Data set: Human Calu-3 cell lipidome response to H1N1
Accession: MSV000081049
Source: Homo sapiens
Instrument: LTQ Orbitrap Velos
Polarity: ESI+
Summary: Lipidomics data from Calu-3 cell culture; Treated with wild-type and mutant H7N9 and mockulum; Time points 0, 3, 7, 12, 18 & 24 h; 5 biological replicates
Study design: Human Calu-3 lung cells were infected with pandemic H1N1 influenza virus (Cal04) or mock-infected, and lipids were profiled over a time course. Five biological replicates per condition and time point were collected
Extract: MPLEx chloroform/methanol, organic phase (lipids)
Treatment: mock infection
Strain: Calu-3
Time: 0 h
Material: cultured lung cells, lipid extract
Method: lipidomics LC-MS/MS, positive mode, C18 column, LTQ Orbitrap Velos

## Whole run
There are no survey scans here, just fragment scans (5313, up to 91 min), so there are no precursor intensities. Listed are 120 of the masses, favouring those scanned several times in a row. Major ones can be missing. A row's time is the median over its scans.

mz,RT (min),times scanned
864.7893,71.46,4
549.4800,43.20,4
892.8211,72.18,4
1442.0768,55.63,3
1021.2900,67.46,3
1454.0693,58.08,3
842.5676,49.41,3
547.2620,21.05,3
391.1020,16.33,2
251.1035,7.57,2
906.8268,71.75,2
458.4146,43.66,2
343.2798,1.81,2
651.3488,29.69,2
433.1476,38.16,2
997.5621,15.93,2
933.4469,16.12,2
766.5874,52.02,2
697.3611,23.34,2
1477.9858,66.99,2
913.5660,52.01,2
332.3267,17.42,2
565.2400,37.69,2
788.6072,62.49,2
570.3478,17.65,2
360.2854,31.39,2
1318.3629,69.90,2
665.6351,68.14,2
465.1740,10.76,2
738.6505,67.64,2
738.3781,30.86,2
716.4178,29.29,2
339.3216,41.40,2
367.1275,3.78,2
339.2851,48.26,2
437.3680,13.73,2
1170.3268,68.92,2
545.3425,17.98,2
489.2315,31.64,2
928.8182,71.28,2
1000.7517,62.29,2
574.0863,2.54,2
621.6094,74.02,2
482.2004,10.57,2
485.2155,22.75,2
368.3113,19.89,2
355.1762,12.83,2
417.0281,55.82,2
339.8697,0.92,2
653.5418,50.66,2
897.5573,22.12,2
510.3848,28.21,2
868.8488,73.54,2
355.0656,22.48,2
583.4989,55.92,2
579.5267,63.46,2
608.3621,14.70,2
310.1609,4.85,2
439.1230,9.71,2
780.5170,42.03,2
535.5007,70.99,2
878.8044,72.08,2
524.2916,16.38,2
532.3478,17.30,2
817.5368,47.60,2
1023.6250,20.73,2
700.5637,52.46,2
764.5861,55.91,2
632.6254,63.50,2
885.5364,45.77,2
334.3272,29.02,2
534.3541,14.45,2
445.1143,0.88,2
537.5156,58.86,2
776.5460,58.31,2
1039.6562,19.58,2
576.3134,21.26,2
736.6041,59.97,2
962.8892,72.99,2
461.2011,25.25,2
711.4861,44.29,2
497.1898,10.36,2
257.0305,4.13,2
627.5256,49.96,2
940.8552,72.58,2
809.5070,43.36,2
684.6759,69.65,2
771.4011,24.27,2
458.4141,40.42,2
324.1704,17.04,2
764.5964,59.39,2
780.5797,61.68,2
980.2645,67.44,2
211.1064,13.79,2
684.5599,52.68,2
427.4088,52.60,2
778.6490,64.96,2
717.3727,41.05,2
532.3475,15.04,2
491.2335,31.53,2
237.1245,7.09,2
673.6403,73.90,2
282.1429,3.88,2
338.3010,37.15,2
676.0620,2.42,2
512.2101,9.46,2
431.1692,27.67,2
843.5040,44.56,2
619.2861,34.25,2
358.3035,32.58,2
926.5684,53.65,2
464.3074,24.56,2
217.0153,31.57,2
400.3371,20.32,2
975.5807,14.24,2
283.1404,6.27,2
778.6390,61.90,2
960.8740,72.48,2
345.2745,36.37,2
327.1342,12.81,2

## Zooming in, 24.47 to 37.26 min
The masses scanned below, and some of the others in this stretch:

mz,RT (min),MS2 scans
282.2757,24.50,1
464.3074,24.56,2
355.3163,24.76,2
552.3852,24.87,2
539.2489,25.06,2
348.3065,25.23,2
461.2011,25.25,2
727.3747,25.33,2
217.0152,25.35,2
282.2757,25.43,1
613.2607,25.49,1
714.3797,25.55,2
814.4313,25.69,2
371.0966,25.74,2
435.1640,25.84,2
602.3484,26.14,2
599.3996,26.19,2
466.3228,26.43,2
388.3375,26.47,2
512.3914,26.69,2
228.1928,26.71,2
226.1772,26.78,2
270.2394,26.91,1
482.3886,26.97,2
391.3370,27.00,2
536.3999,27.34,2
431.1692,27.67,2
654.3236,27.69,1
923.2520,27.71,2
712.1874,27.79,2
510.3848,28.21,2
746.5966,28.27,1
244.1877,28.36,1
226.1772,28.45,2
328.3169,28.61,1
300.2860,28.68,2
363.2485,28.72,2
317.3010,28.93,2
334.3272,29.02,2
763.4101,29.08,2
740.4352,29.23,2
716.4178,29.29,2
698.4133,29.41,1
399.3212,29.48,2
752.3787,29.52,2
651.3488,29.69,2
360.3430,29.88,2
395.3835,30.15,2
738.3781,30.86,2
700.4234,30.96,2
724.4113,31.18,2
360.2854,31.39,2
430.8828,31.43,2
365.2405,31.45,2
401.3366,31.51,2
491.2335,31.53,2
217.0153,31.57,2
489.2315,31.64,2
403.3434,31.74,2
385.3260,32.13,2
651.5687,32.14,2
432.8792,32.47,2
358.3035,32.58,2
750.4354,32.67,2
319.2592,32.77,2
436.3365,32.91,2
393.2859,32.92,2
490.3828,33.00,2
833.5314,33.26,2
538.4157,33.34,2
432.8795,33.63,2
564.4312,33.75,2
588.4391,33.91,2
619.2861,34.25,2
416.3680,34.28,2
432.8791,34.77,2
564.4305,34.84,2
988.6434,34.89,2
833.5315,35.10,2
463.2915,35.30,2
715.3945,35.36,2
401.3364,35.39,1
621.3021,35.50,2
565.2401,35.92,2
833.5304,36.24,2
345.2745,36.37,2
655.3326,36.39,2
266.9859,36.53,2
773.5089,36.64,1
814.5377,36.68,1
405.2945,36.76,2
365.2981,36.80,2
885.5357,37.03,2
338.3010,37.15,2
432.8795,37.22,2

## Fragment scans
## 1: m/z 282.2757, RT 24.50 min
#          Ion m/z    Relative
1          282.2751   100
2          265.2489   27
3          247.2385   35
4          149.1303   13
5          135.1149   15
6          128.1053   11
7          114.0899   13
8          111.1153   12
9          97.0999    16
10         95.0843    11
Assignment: Mass differences fit NH3 to 265.2489, H2O + NH3 to 247.2385.

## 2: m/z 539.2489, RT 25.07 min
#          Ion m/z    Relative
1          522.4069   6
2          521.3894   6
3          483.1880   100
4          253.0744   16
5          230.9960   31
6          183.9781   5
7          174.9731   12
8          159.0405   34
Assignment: [M+Na]+ of C29H35F3N2O3: Siponimod, CCc1cc(C(C)=NOCc2ccc(C3CCCCC3)c(C(F)(F)F)c2)ccc1CN1CC(C(=O)O)C1. Class: Benzene and substituted derivatives. A better scan would help confirm this.
Ranked candidates for C29H35F3N2O3 [M+Na]+:
  0.92 Siponimod, CCc1cc(C(C)=NOCc2ccc(C3CCCCC3)c(C(F)(F)F)c2)ccc1CN1CC(C(=O)O)C1
  0.08 none of these
Peak assignments:
  483.1880 C25H27F3N2NaO3+ (C4H8 lost)

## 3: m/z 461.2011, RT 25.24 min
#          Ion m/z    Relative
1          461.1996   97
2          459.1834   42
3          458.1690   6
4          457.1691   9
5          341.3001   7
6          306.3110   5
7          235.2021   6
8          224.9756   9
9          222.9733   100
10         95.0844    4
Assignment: Tentative composition C21H33O11+. The call may need more than this one scan.

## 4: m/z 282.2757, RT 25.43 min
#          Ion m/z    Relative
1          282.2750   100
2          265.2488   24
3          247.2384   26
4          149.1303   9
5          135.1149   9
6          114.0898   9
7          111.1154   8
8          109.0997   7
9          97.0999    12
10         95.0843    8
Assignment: Mass differences fit NH3 to 265.2488, H2O + NH3 to 247.2384.

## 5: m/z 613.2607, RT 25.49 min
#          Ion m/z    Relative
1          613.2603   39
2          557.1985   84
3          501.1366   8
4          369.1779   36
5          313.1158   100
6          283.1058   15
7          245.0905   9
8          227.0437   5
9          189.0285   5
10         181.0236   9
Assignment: Mass differences fit C4H8 to 557.1985. Candidate ion formulas, none certain: C28H41N2O13+, score 0.18.

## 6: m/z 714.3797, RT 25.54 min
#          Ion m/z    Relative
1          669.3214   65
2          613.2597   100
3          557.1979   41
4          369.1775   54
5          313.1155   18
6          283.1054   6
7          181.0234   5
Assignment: Mass differences fit C2H7N to 669.3214. Candidate ion formulas, none certain: C30H62NNaO14P+, score 0.14.

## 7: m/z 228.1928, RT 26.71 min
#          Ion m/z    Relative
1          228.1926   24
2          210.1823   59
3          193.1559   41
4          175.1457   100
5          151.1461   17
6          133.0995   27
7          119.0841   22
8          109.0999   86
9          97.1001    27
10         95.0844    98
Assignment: Mass differences fit H2O to 210.1823, H2O + NH3 to 193.1559.

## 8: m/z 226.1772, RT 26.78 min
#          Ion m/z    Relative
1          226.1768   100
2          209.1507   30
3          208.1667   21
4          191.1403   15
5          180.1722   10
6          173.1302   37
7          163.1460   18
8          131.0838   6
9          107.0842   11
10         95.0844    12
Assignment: Mass differences fit NH3 to 209.1507, H2O to 208.1667, H2O + NH3 to 191.1403, CH2O2 to 180.1722.

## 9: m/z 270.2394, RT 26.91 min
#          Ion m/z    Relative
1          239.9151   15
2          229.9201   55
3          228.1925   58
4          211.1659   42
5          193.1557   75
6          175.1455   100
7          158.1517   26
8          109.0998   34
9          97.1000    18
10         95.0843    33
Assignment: Mass differences fit C3H6 to 228.1925, C3H9N to 211.1659.

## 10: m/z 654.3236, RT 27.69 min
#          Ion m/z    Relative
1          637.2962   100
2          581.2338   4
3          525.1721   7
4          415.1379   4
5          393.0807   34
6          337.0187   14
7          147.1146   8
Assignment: Mass differences fit NH3 to 637.2962. Candidate ion formulas, none certain: C34H49NNaO10+, score 0.39.

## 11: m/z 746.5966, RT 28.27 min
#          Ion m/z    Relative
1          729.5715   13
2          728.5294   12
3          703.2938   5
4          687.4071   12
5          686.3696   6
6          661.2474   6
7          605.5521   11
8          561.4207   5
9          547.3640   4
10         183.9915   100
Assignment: Mass differences fit NH3 to 729.5715. Candidate ion formulas, none certain: C42H84NO7S+, score 0.10.

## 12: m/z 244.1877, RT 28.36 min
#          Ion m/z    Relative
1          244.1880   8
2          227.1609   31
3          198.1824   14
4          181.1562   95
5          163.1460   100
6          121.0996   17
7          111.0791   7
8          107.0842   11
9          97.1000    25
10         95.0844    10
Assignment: Mass differences fit NH3 to 227.1609, CH2O2 to 198.1824.

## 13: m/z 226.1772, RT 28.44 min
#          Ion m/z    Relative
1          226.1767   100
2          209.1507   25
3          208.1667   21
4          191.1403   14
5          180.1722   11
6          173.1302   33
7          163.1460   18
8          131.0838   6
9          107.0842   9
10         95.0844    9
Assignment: Mass differences fit NH3 to 209.1507, H2O to 208.1667, H2O + NH3 to 191.1403, CH2O2 to 180.1722.

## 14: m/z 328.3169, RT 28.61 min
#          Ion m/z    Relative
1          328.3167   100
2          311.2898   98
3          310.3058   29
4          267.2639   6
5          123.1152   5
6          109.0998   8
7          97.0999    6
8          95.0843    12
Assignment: Mass differences fit NH3 to 311.2898, H2O to 310.3058.

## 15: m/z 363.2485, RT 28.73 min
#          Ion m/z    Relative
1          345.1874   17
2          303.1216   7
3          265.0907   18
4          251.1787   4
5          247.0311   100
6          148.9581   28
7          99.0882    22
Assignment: Tentative composition C20H36NaO4+. A better scan would help confirm this. Much of the strong signal is not assigned to this ion.

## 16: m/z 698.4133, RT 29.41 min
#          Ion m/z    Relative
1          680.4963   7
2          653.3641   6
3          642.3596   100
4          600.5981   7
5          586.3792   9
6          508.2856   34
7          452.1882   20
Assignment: Candidate ion formulas, none certain: C36H60NO12+, score 0.15.

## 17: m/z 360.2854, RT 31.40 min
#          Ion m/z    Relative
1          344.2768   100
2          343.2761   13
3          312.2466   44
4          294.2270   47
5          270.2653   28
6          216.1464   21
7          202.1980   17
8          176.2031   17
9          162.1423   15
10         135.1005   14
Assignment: Not annotated.

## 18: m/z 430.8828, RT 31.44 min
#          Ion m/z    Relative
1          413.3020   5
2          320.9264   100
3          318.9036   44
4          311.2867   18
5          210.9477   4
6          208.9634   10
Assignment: Likely inorganic or metal-containing ion. A better scan would help confirm this.

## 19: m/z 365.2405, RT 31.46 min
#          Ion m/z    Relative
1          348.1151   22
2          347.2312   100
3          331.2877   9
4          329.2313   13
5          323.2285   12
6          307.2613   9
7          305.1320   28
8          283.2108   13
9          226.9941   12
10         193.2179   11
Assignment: Mass differences fit H2O to 347.2312, C2H2O to 323.2285.

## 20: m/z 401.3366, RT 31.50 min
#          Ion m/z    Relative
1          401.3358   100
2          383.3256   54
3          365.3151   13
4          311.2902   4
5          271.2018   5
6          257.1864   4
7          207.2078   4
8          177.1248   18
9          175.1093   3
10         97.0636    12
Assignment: Tentative composition C22H45N2O4+. A better scan would help confirm this.
Peak assignments:
  257.1864 C13H25N2O3+ (C9H20O lost)
  271.2018 C14H27N2O3+ (C8H18O lost)
  365.3151 C22H41N2O2+ (2 H2O lost)
  383.3256 C22H43N2O3+ (H2O lost)
  401.3358 precursor

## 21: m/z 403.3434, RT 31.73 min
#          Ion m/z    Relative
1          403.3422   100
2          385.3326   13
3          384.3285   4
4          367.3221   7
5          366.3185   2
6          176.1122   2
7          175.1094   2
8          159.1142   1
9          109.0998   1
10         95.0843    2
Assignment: Mass differences fit H2O to 385.3326, 2 H2O to 367.3221. Candidate ion formulas, none certain: C23H47O5+, score 0.68. The first would be C23H46O5 as [M+H]+. Under C23H47O5+: assigned product ions: 385.3326 C23H45O4+, 367.3221 C23H43O3+.

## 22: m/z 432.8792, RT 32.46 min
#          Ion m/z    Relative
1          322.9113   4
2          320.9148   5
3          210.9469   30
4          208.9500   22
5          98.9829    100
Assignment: Likely inorganic or metal-containing ion.

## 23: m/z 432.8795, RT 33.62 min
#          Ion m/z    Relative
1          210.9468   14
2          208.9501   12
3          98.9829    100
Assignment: Likely inorganic or metal-containing ion.

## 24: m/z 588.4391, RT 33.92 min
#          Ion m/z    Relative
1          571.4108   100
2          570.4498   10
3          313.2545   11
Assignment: Mass differences fit NH3 to 571.4108. Candidate ion formulas, none certain: C32H63NO6P+, score 0.61.

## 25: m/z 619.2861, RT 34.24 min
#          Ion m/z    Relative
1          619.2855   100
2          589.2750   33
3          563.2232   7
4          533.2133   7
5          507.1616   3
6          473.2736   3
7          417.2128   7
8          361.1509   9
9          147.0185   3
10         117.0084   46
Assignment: Mass differences fit CH2O to 589.2750, C4H8 to 563.2232. Candidate ion formulas, none certain: C31H43N2O11+, score 0.19.

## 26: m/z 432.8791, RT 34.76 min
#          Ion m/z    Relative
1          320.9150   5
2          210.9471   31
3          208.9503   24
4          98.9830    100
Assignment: Likely inorganic or metal-containing ion.

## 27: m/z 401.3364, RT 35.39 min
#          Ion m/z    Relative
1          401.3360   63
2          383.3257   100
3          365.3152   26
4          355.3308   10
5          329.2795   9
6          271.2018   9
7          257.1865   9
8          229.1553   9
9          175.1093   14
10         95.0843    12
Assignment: Best formula C22H44N2O4 as [M+H]+; not identified further.
Peak assignments:
  229.1553 C11H21N2O3+ (C11H24O lost)
  257.1865 C13H25N2O3+ (C9H20O lost)
  271.2018 C14H27N2O3+ (C8H18O lost)
  329.2795 C18H37N2O3+ (C4H8O lost)
  355.3308 C21H43N2O2+ (CH2O2 lost)
  365.3152 C22H41N2O2+ (2 H2O lost)
  383.3257 C22H43N2O3+ (H2O lost)
  401.3360 precursor

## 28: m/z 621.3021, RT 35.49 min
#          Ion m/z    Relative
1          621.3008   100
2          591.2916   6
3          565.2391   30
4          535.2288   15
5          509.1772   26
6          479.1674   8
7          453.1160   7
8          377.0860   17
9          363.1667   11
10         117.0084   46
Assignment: Mass differences fit CH2O to 591.2916, C4H8 to 565.2391. Candidate ion formulas, none certain: C31H45N2O11+, score 0.12.

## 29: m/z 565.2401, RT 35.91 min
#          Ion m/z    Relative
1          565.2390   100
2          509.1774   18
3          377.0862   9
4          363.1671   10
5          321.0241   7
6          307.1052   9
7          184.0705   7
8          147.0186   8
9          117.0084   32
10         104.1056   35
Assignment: Mass differences fit C4H8 to 509.1774.

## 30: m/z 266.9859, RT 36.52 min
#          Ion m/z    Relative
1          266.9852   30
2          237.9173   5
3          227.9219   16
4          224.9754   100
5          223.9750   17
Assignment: Likely inorganic or metal-containing ion.

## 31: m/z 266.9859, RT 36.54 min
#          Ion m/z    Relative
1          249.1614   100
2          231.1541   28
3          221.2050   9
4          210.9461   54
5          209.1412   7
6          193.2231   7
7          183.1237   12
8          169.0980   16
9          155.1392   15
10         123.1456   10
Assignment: Likely inorganic or metal-containing ion. A better scan would help confirm this.

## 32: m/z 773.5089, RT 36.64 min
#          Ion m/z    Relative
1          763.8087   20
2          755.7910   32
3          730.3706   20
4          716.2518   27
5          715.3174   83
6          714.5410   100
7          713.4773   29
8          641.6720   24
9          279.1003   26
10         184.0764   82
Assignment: Tentative composition C40H74N2O10P+.

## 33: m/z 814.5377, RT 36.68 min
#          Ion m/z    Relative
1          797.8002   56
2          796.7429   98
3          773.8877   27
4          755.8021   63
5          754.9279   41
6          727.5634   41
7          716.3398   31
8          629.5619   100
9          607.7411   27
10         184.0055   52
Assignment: Tentative composition C42H77N3O10P+. This ion alone may not settle the call. Much of the strong signal is not assigned to this ion.

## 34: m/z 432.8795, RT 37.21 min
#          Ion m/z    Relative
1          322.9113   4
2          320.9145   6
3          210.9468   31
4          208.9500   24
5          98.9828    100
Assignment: Likely inorganic or metal-containing ion.

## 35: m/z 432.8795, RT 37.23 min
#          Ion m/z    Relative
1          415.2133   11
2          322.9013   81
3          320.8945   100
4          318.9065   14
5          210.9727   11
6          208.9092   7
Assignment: Likely inorganic or metal-containing ion. A better scan would help confirm this.

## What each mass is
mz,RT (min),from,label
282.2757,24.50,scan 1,unknown
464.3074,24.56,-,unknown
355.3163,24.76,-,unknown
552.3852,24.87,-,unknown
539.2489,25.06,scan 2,"likely Siponimod, C29H35F3N2O3 [M+Na]+"
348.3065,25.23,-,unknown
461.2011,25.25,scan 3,tentatively C21H33O11+
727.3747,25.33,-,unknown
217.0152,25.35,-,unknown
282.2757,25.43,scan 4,unknown
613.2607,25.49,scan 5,unknown
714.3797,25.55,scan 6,unknown
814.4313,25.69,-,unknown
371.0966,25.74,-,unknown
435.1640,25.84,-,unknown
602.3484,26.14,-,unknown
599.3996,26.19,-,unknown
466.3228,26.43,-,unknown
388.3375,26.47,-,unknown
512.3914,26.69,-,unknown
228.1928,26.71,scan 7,unknown
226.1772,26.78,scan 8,unknown
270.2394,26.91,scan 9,unknown
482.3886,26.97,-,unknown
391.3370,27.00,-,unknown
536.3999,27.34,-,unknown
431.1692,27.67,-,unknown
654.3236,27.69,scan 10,unknown
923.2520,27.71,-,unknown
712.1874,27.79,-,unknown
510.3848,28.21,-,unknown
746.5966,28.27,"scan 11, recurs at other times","unknown (perhaps background, or a peak's tail)"
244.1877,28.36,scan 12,unknown
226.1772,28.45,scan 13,unknown
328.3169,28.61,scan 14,unknown
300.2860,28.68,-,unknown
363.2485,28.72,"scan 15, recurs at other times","tentatively C20H36NaO4+ (the spectrum may be mixed) (perhaps background, or a peak's tail)"
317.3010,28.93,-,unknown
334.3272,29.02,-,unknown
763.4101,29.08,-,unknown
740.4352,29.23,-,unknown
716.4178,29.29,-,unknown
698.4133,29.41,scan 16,unknown
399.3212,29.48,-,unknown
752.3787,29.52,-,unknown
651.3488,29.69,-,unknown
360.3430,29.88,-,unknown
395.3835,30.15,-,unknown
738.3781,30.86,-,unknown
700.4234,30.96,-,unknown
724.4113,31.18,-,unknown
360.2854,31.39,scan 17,unknown
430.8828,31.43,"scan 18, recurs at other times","probably an inorganic or metal-containing ion (perhaps background, or a peak's tail)"
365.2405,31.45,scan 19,unknown
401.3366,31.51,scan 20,tentatively C22H45N2O4+
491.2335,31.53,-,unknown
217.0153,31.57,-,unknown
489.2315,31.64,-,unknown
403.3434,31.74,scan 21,unknown
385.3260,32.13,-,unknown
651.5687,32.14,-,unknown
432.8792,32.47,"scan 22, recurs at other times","probably an inorganic or metal-containing ion (perhaps background, or a peak's tail)"
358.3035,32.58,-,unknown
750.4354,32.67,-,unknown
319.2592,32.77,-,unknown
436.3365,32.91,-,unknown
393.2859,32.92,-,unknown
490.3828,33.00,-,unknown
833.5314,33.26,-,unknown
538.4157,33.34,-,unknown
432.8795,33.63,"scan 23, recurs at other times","probably an inorganic or metal-containing ion (perhaps background, or a peak's tail)"
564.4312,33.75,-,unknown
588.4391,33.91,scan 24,unknown
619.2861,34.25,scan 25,unknown
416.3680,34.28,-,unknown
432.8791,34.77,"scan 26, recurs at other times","probably an inorganic or metal-containing ion (perhaps background, or a peak's tail)"
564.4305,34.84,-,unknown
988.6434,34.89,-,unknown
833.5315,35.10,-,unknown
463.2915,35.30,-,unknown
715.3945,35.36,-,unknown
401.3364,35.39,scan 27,probably C22H44N2O4 [M+H]+
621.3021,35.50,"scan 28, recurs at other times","unknown (perhaps background, or a peak's tail)"
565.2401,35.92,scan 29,unknown
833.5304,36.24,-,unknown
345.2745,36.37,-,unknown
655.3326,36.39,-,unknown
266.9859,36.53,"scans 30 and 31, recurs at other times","probably an inorganic or metal-containing ion (perhaps background, or a peak's tail)"
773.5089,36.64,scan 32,tentatively C40H74N2O10P+
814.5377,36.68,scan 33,tentatively C42H77N3O10P+ (the spectrum may be mixed)
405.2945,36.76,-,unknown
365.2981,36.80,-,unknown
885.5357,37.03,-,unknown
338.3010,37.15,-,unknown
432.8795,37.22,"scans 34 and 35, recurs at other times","probably an inorganic or metal-containing ion (perhaps background, or a peak's tail)"